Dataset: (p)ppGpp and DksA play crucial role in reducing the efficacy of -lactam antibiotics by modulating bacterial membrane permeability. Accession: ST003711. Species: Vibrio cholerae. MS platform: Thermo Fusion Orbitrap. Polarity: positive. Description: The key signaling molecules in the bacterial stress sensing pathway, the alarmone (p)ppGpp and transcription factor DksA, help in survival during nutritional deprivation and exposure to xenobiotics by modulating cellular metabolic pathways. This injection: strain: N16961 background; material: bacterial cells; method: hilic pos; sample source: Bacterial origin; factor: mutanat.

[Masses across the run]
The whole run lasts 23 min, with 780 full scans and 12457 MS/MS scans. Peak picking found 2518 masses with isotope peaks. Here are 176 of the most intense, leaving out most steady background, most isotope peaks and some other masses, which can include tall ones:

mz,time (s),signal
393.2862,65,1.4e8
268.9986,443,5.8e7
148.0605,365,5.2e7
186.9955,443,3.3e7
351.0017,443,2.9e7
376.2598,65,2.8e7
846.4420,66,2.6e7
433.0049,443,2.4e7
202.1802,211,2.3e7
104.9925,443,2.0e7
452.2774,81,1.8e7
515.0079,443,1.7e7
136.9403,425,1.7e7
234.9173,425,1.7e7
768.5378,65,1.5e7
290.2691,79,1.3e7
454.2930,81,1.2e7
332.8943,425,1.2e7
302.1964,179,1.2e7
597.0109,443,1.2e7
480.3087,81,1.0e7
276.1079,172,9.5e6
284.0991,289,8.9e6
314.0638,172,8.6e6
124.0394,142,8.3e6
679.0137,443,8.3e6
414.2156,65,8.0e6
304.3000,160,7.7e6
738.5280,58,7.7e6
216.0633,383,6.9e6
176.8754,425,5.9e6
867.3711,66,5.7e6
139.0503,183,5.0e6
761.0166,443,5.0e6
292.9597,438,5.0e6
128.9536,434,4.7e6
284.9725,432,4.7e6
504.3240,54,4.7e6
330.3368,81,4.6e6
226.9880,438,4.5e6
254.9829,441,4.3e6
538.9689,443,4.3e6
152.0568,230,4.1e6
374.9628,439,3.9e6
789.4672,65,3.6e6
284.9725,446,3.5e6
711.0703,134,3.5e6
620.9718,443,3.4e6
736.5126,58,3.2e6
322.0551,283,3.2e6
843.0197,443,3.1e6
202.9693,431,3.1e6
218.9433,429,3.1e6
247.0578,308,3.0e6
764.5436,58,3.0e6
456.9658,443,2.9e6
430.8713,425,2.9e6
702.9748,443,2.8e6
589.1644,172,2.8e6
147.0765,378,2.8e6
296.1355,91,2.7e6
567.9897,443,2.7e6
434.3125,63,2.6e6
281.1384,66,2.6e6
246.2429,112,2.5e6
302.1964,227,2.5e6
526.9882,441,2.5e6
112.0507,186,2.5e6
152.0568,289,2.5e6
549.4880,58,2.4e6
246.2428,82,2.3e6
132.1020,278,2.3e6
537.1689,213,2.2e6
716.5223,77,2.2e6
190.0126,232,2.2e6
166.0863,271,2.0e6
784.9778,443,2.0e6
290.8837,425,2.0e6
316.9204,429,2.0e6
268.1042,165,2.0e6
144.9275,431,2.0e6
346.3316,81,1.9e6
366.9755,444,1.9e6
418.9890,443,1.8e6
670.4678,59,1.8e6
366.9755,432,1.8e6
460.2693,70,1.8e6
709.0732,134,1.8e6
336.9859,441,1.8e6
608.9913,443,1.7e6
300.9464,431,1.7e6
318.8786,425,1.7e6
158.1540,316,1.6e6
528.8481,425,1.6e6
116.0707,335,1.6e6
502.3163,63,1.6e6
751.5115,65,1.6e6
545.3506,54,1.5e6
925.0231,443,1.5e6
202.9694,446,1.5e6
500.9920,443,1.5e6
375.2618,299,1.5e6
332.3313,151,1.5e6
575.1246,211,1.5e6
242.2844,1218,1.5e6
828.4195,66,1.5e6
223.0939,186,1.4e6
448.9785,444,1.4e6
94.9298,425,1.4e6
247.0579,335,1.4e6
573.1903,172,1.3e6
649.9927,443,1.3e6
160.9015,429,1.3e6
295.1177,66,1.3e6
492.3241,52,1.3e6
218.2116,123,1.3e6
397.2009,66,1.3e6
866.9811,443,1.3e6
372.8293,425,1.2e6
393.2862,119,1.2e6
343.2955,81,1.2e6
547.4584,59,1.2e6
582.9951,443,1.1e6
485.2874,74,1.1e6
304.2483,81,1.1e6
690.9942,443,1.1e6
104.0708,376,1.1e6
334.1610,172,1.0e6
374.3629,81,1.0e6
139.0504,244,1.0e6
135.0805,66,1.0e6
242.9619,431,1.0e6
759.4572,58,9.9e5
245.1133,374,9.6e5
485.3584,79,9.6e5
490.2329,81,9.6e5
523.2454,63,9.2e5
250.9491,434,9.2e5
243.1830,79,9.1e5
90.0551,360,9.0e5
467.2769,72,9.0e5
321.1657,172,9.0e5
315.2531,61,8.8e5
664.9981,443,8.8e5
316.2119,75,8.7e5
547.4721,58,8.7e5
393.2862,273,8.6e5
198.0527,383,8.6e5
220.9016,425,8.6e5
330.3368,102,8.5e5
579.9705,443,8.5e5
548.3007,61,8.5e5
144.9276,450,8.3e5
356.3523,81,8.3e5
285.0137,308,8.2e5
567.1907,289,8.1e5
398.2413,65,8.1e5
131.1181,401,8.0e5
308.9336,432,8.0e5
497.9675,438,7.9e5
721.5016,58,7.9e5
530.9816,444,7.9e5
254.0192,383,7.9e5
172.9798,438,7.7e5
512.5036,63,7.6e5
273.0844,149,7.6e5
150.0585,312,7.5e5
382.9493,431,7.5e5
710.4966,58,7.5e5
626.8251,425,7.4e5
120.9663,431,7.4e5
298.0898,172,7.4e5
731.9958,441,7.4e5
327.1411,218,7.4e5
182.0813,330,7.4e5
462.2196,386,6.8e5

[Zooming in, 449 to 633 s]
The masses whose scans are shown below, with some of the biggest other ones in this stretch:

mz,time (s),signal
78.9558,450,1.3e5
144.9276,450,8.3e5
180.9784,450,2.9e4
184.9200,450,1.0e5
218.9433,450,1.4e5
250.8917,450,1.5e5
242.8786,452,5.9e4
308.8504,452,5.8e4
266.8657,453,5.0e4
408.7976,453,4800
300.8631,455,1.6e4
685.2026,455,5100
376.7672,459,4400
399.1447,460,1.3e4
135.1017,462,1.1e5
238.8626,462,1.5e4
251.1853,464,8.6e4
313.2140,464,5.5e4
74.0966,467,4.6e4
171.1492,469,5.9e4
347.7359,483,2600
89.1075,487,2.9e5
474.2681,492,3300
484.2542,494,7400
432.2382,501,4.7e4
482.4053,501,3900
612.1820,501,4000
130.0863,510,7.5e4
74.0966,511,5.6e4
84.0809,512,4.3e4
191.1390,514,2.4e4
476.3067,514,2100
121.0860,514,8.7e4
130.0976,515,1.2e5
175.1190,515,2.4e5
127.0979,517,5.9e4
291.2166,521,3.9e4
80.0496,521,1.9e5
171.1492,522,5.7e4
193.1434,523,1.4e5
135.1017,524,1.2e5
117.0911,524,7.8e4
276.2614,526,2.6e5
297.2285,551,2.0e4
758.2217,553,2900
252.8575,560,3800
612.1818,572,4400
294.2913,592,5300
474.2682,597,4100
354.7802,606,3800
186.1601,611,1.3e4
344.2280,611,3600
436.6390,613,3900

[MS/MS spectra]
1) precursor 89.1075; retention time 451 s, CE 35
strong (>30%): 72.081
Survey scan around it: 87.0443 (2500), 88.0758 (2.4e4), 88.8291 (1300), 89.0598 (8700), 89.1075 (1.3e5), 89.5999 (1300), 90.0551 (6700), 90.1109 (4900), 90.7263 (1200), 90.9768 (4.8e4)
Ion C4H13N2+, likely [M+H]+ of C4H12N2; structure open. Likely class: Organonitrogen compounds. This scan alone may not settle the call.
Possible structures for C4H12N2 [M+H]+ (probability):
- Putrescine, NCCCCN: 0.33
- 1,1-Dimethylethylenediamine, CN(C)CCN: 0.04
- N-Ethylethylenediamine, CCNCCN: 0.04
- other: 0.59
Peak assignments:
- 72.081 = C4H10N+

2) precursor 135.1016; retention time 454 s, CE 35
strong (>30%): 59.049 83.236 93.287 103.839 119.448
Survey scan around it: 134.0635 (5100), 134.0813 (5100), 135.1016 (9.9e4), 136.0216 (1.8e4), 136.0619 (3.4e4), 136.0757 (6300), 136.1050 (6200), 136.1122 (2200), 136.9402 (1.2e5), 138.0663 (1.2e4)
Ion formula C6H15O3+; adduct and structure open. This scan alone may not settle the call. Some main peaks are unassigned, so the spectrum may be mixed.

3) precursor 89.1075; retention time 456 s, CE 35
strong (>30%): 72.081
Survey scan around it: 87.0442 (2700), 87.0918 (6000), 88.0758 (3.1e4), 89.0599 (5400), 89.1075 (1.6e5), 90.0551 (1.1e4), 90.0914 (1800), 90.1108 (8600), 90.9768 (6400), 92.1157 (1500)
Ion C4H13N2+, likely [M+H]+ of C4H12N2; structure open. Likely class: Organonitrogen compounds. This scan alone may not settle the call.
Possible structures for C4H12N2 [M+H]+ (probability):
- Putrescine, NCCCCN: 0.33
- 1,1-Dimethylethylenediamine, CN(C)CCN: 0.04
- N-Ethylethylenediamine, CCNCCN: 0.04
- other: 0.59
Peak assignments:
- 72.081 = C4H10N+

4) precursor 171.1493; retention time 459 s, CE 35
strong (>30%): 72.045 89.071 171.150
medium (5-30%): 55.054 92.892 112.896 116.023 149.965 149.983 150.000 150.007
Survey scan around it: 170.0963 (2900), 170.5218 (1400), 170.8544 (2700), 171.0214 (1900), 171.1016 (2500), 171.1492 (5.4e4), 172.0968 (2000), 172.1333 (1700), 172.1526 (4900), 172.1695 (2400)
Tentatively 3-Cyclohexyl-1,1-dimethylurea, CN(C)C(=O)NC1CCCCC1 (C9H18N2O, [M+H]+). This scan alone may not settle the call.
Possible structures for C9H18N2O [M+H]+ (probability):
- 3-Cyclohexyl-1,1-dimethylurea, CN(C)C(=O)NC1CCCCC1: 0.51
- N,N,4,4,6-pentamethyl-5,6-dihydro-1,3-oxazin-2-amine, CC1CC(C)(C)N=C(N(C)C)O1: 0.06
- other: 0.43
Peak assignments:
- 171.150 = precursor
- 89.071 = C3H9N2O+
- 72.045 = C3H6NO+
- 55.054 = C4H7+

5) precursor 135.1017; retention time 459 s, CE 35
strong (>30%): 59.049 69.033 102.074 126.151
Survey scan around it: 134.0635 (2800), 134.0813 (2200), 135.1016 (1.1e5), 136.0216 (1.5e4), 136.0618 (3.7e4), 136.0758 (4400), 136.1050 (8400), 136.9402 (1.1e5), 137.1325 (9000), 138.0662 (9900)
Ion C6H15O3+, likely [M+H]+ of C6H14O3; structure open.

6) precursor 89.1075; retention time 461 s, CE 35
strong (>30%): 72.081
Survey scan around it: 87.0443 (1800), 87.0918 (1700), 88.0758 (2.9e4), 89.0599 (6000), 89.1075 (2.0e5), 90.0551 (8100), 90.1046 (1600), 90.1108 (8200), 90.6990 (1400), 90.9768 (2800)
Ion C4H13N2+, likely [M+H]+ of C4H12N2; structure open. Likely class: Organonitrogen compounds. This scan alone may not settle the call.
Peak assignments:
- 72.081 = C4H10N+

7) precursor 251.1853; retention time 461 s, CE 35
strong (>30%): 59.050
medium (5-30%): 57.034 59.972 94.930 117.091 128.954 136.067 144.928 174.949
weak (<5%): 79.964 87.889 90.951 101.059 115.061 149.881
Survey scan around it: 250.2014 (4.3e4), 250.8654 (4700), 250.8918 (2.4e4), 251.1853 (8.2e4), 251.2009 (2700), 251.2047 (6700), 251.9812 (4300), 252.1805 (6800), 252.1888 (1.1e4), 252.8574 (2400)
Tentatively Tetrapropylene glycol, CC(O)COC(C)COC(C)COC(C)CO (C12H26O5, [M+H]+). This scan alone may not settle the call.
Possible structures for C12H26O5 [M+H]+ (probability):
- Tetrapropylene glycol, CC(O)COC(C)COC(C)COC(C)CO: 0.59
- CC(O)COC(C)COCC(C)OCC(C)O: 0.04
- other: 0.37
Peak assignments:
- 117.091 = C6H13O2+
- 101.059 = C5H9O2+
- 59.050 = C3H7O+
- 57.034 = C3H5O+

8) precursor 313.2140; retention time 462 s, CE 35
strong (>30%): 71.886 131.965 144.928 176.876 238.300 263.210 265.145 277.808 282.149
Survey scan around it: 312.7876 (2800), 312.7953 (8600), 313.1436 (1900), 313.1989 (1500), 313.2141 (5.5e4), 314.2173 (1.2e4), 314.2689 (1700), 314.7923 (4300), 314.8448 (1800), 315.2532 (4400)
Ion formula C16H34KO3+; adduct and structure open. Another ion of the same compound would help confirm this. Some main peaks are unassigned, so the spectrum may be mixed.

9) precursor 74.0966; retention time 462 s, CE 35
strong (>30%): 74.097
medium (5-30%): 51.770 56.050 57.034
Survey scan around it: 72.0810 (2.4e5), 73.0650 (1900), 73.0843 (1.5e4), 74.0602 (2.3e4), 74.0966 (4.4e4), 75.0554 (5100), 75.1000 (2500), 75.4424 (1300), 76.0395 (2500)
Ion formula C4H12N+; adduct and structure open.

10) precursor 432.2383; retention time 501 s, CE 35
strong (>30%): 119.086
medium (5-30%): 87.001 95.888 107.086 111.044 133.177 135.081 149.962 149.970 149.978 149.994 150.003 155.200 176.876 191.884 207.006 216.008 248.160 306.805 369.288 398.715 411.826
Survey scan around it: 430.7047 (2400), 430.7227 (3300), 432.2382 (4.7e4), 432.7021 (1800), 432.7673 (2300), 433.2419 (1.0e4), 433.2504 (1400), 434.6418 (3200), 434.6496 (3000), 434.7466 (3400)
Best ion formula, uncertain: C24H34NO6+. Another ion of the same compound would help confirm this.
Peak assignments:
- 150.003 = C3H4NO6+
- 135.081 = C9H11O+
- 119.086 = C9H11+
- 111.044 = C6H7O2+
- 107.086 = C8H11+

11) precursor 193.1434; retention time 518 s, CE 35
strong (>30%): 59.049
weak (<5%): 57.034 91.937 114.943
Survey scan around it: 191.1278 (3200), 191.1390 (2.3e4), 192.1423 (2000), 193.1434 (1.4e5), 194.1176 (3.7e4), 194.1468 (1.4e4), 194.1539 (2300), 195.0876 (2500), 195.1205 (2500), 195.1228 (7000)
Ion C9H21O4+, likely [M+H]+ of C9H20O4; structure open.
Peak assignments:
- 59.049 = C3H7O+
- 57.034 = C3H5O+

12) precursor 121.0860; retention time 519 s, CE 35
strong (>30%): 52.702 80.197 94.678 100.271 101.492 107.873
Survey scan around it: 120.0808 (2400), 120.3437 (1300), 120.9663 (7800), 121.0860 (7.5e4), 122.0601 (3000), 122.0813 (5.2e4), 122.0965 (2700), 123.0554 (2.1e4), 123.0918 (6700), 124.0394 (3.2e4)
Ion formula C5H13O3+; adduct and structure open. This scan alone may not settle the call. Some main peaks are unassigned, so the spectrum may be mixed.

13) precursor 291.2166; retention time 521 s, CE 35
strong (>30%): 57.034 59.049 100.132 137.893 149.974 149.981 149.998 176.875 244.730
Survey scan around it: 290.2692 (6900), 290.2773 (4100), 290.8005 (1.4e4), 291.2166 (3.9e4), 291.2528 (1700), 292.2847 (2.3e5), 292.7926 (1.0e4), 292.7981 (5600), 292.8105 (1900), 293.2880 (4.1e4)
Ion formula C15H31O5+; adduct and structure open. This scan alone may not settle the call. Some main peaks are unassigned, so the spectrum may be mixed.

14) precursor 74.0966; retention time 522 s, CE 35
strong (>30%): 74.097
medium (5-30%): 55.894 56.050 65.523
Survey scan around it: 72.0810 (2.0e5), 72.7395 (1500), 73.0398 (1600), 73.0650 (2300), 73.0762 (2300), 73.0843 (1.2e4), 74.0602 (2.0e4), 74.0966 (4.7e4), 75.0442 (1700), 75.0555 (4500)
Ion formula C4H12N+; adduct and structure open. This scan alone may not settle the call.

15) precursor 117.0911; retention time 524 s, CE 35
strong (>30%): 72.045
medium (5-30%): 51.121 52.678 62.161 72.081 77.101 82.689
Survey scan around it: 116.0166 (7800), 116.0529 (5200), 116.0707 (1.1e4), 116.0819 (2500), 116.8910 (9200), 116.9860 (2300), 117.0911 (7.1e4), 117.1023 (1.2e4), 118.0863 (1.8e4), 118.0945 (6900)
Ion C6H13O2+, likely [M+H]+ of C6H12O2; structure open. Some main peaks are unassigned, so the spectrum may be mixed.

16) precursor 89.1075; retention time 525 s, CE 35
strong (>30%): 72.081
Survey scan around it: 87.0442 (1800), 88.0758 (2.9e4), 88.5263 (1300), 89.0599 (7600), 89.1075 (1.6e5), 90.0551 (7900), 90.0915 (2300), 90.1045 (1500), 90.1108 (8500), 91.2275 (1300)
[M+H]+ of C4H12N2, probably Putrescine, NCCCCN. Likely class: Organonitrogen compounds.
Possible structures for C4H12N2 [M+H]+ (probability):
- Putrescine, NCCCCN: 0.76
- other: 0.24
Peak assignments:
- 72.081 = C4H10N+

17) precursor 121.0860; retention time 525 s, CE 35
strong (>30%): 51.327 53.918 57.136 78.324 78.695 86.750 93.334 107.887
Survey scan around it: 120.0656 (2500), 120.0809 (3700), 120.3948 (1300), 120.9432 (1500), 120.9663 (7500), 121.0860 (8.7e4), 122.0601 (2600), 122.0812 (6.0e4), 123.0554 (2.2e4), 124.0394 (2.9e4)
Ion formula C5H13O3+; adduct and structure open. This scan alone may not settle the call. Some main peaks are unassigned, so the spectrum may be mixed.

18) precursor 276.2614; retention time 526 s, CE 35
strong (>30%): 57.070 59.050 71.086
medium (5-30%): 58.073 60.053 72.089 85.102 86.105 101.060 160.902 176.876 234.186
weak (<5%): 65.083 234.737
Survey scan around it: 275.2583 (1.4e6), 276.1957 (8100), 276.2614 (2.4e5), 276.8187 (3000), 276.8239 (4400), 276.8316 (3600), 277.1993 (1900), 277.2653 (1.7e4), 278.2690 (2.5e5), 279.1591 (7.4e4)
Ion C16H35O3+, likely [M+H]+ of C16H34O3; structure open. The selected precursor is its M+1 isotope peak.

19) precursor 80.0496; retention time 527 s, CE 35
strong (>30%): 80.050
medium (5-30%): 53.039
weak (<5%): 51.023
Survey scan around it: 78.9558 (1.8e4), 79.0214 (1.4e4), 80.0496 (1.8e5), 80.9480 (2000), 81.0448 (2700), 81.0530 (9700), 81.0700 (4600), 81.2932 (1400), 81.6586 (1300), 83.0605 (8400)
Ion formula C5H6N+; adduct and structure open.
Peak assignments:
- 80.050 = precursor
- 53.039 = C4H5+
- 51.023 = C4H3+

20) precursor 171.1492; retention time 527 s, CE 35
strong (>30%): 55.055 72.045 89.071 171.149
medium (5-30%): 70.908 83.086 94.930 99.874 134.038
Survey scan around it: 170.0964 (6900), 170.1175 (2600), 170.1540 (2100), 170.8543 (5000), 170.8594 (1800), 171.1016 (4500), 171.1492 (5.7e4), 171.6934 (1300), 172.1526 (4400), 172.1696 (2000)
Tentatively 3-Cyclohexyl-1,1-dimethylurea, CN(C)C(=O)NC1CCCCC1 (C9H18N2O, [M+H]+).
Possible structures for C9H18N2O [M+H]+ (probability):
- 3-Cyclohexyl-1,1-dimethylurea, CN(C)C(=O)NC1CCCCC1: 0.59
- N,N,4,4,6-pentamethyl-5,6-dihydro-1,3-oxazin-2-amine, CC1CC(C)(C)N=C(N(C)C)O1: 0.05
- other: 0.36
Peak assignments:
- 171.149 = precursor
- 89.071 = C3H9N2O+
- 83.086 = C6H11+
- 72.045 = C3H6NO+
- 55.055 = C4H7+

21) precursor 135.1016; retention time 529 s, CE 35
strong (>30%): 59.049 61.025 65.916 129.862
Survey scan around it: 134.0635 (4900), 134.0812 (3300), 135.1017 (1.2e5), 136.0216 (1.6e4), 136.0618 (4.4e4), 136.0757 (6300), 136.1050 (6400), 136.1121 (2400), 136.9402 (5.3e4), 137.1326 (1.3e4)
Ion C6H15O3+, likely [M+H]+ of C6H14O3; structure open. Some main peaks are unassigned, so the spectrum may be mixed.

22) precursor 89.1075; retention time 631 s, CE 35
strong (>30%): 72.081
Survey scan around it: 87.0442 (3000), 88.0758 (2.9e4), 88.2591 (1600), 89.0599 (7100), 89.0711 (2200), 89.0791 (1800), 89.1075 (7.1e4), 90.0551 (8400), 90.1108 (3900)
Ion C4H13N2+, likely [M+H]+ of C4H12N2; structure open. Likely class: Organonitrogen compounds.
Possible structures for C4H12N2 [M+H]+ (probability):
- Putrescine, NCCCCN: 0.37
- 1,1-Dimethylethylenediamine, CN(C)CCN: 0.06
- N-Ethylethylenediamine, CCNCCN: 0.04
- other: 0.53
Peak assignments:
- 72.081 = C4H10N+

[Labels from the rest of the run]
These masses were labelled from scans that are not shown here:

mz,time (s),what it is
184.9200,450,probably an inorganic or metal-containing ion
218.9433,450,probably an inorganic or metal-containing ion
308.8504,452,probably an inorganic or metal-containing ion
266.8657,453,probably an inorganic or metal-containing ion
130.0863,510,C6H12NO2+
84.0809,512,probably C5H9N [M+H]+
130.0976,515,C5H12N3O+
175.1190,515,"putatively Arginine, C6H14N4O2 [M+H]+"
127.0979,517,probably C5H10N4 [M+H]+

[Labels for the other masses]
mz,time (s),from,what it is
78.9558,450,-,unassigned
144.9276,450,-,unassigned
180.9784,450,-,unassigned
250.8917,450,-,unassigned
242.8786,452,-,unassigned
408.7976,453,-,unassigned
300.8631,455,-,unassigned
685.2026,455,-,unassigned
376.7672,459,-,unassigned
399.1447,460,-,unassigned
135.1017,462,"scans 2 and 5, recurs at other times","probably C6H14O3 [M+H]+ (perhaps background, or a peak's tail)"
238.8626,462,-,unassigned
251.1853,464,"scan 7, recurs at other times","tentatively Tetrapropylene glycol, C12H26O5 [M+H]+, usually a lab contaminant (perhaps background, or a peak's tail)"
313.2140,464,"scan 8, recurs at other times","probably C16H34KO3+ (the spectrum may be mixed) (perhaps background, or a peak's tail)"
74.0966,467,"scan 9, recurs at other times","probably C4H12N+ (perhaps background, or a peak's tail)"
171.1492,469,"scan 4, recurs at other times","tentatively 3-Cyclohexyl-1,1-dimethylurea, C9H18N2O [M+H]+ (perhaps background, or a peak's tail)"
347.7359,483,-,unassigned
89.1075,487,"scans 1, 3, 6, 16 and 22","likely Putrescine, C4H12N2 [M+H]+"
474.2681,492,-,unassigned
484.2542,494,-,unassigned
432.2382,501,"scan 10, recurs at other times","tentatively C24H34NO6+ (perhaps background, or a peak's tail)"
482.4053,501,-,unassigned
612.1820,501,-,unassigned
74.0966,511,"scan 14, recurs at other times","probably C4H12N+ (perhaps background, or a peak's tail)"
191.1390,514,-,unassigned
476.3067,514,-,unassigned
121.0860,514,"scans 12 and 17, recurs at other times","probably C5H13O3+ (the spectrum may be mixed) (perhaps background, or a peak's tail)"
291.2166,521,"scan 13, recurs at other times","probably C15H31O5+ (the spectrum may be mixed) (perhaps background, or a peak's tail)"
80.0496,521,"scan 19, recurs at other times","C5H6N+ (perhaps background, or a peak's tail)"
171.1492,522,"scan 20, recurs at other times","tentatively 3-Cyclohexyl-1,1-dimethylurea, C9H18N2O [M+H]+ (perhaps background, or a peak's tail)"
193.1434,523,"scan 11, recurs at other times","probably C9H20O4 [M+H]+ (perhaps background, or a peak's tail)"
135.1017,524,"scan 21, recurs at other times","probably C6H14O3 [M+H]+ (the spectrum may be mixed) (perhaps background, or a peak's tail)"
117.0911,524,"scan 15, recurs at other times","probably C6H12O2 [M+H]+ (the spectrum may be mixed) (perhaps background, or a peak's tail)"
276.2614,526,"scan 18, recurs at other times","perhaps an isotope peak of C16H35O3+ (perhaps background, or a peak's tail)"
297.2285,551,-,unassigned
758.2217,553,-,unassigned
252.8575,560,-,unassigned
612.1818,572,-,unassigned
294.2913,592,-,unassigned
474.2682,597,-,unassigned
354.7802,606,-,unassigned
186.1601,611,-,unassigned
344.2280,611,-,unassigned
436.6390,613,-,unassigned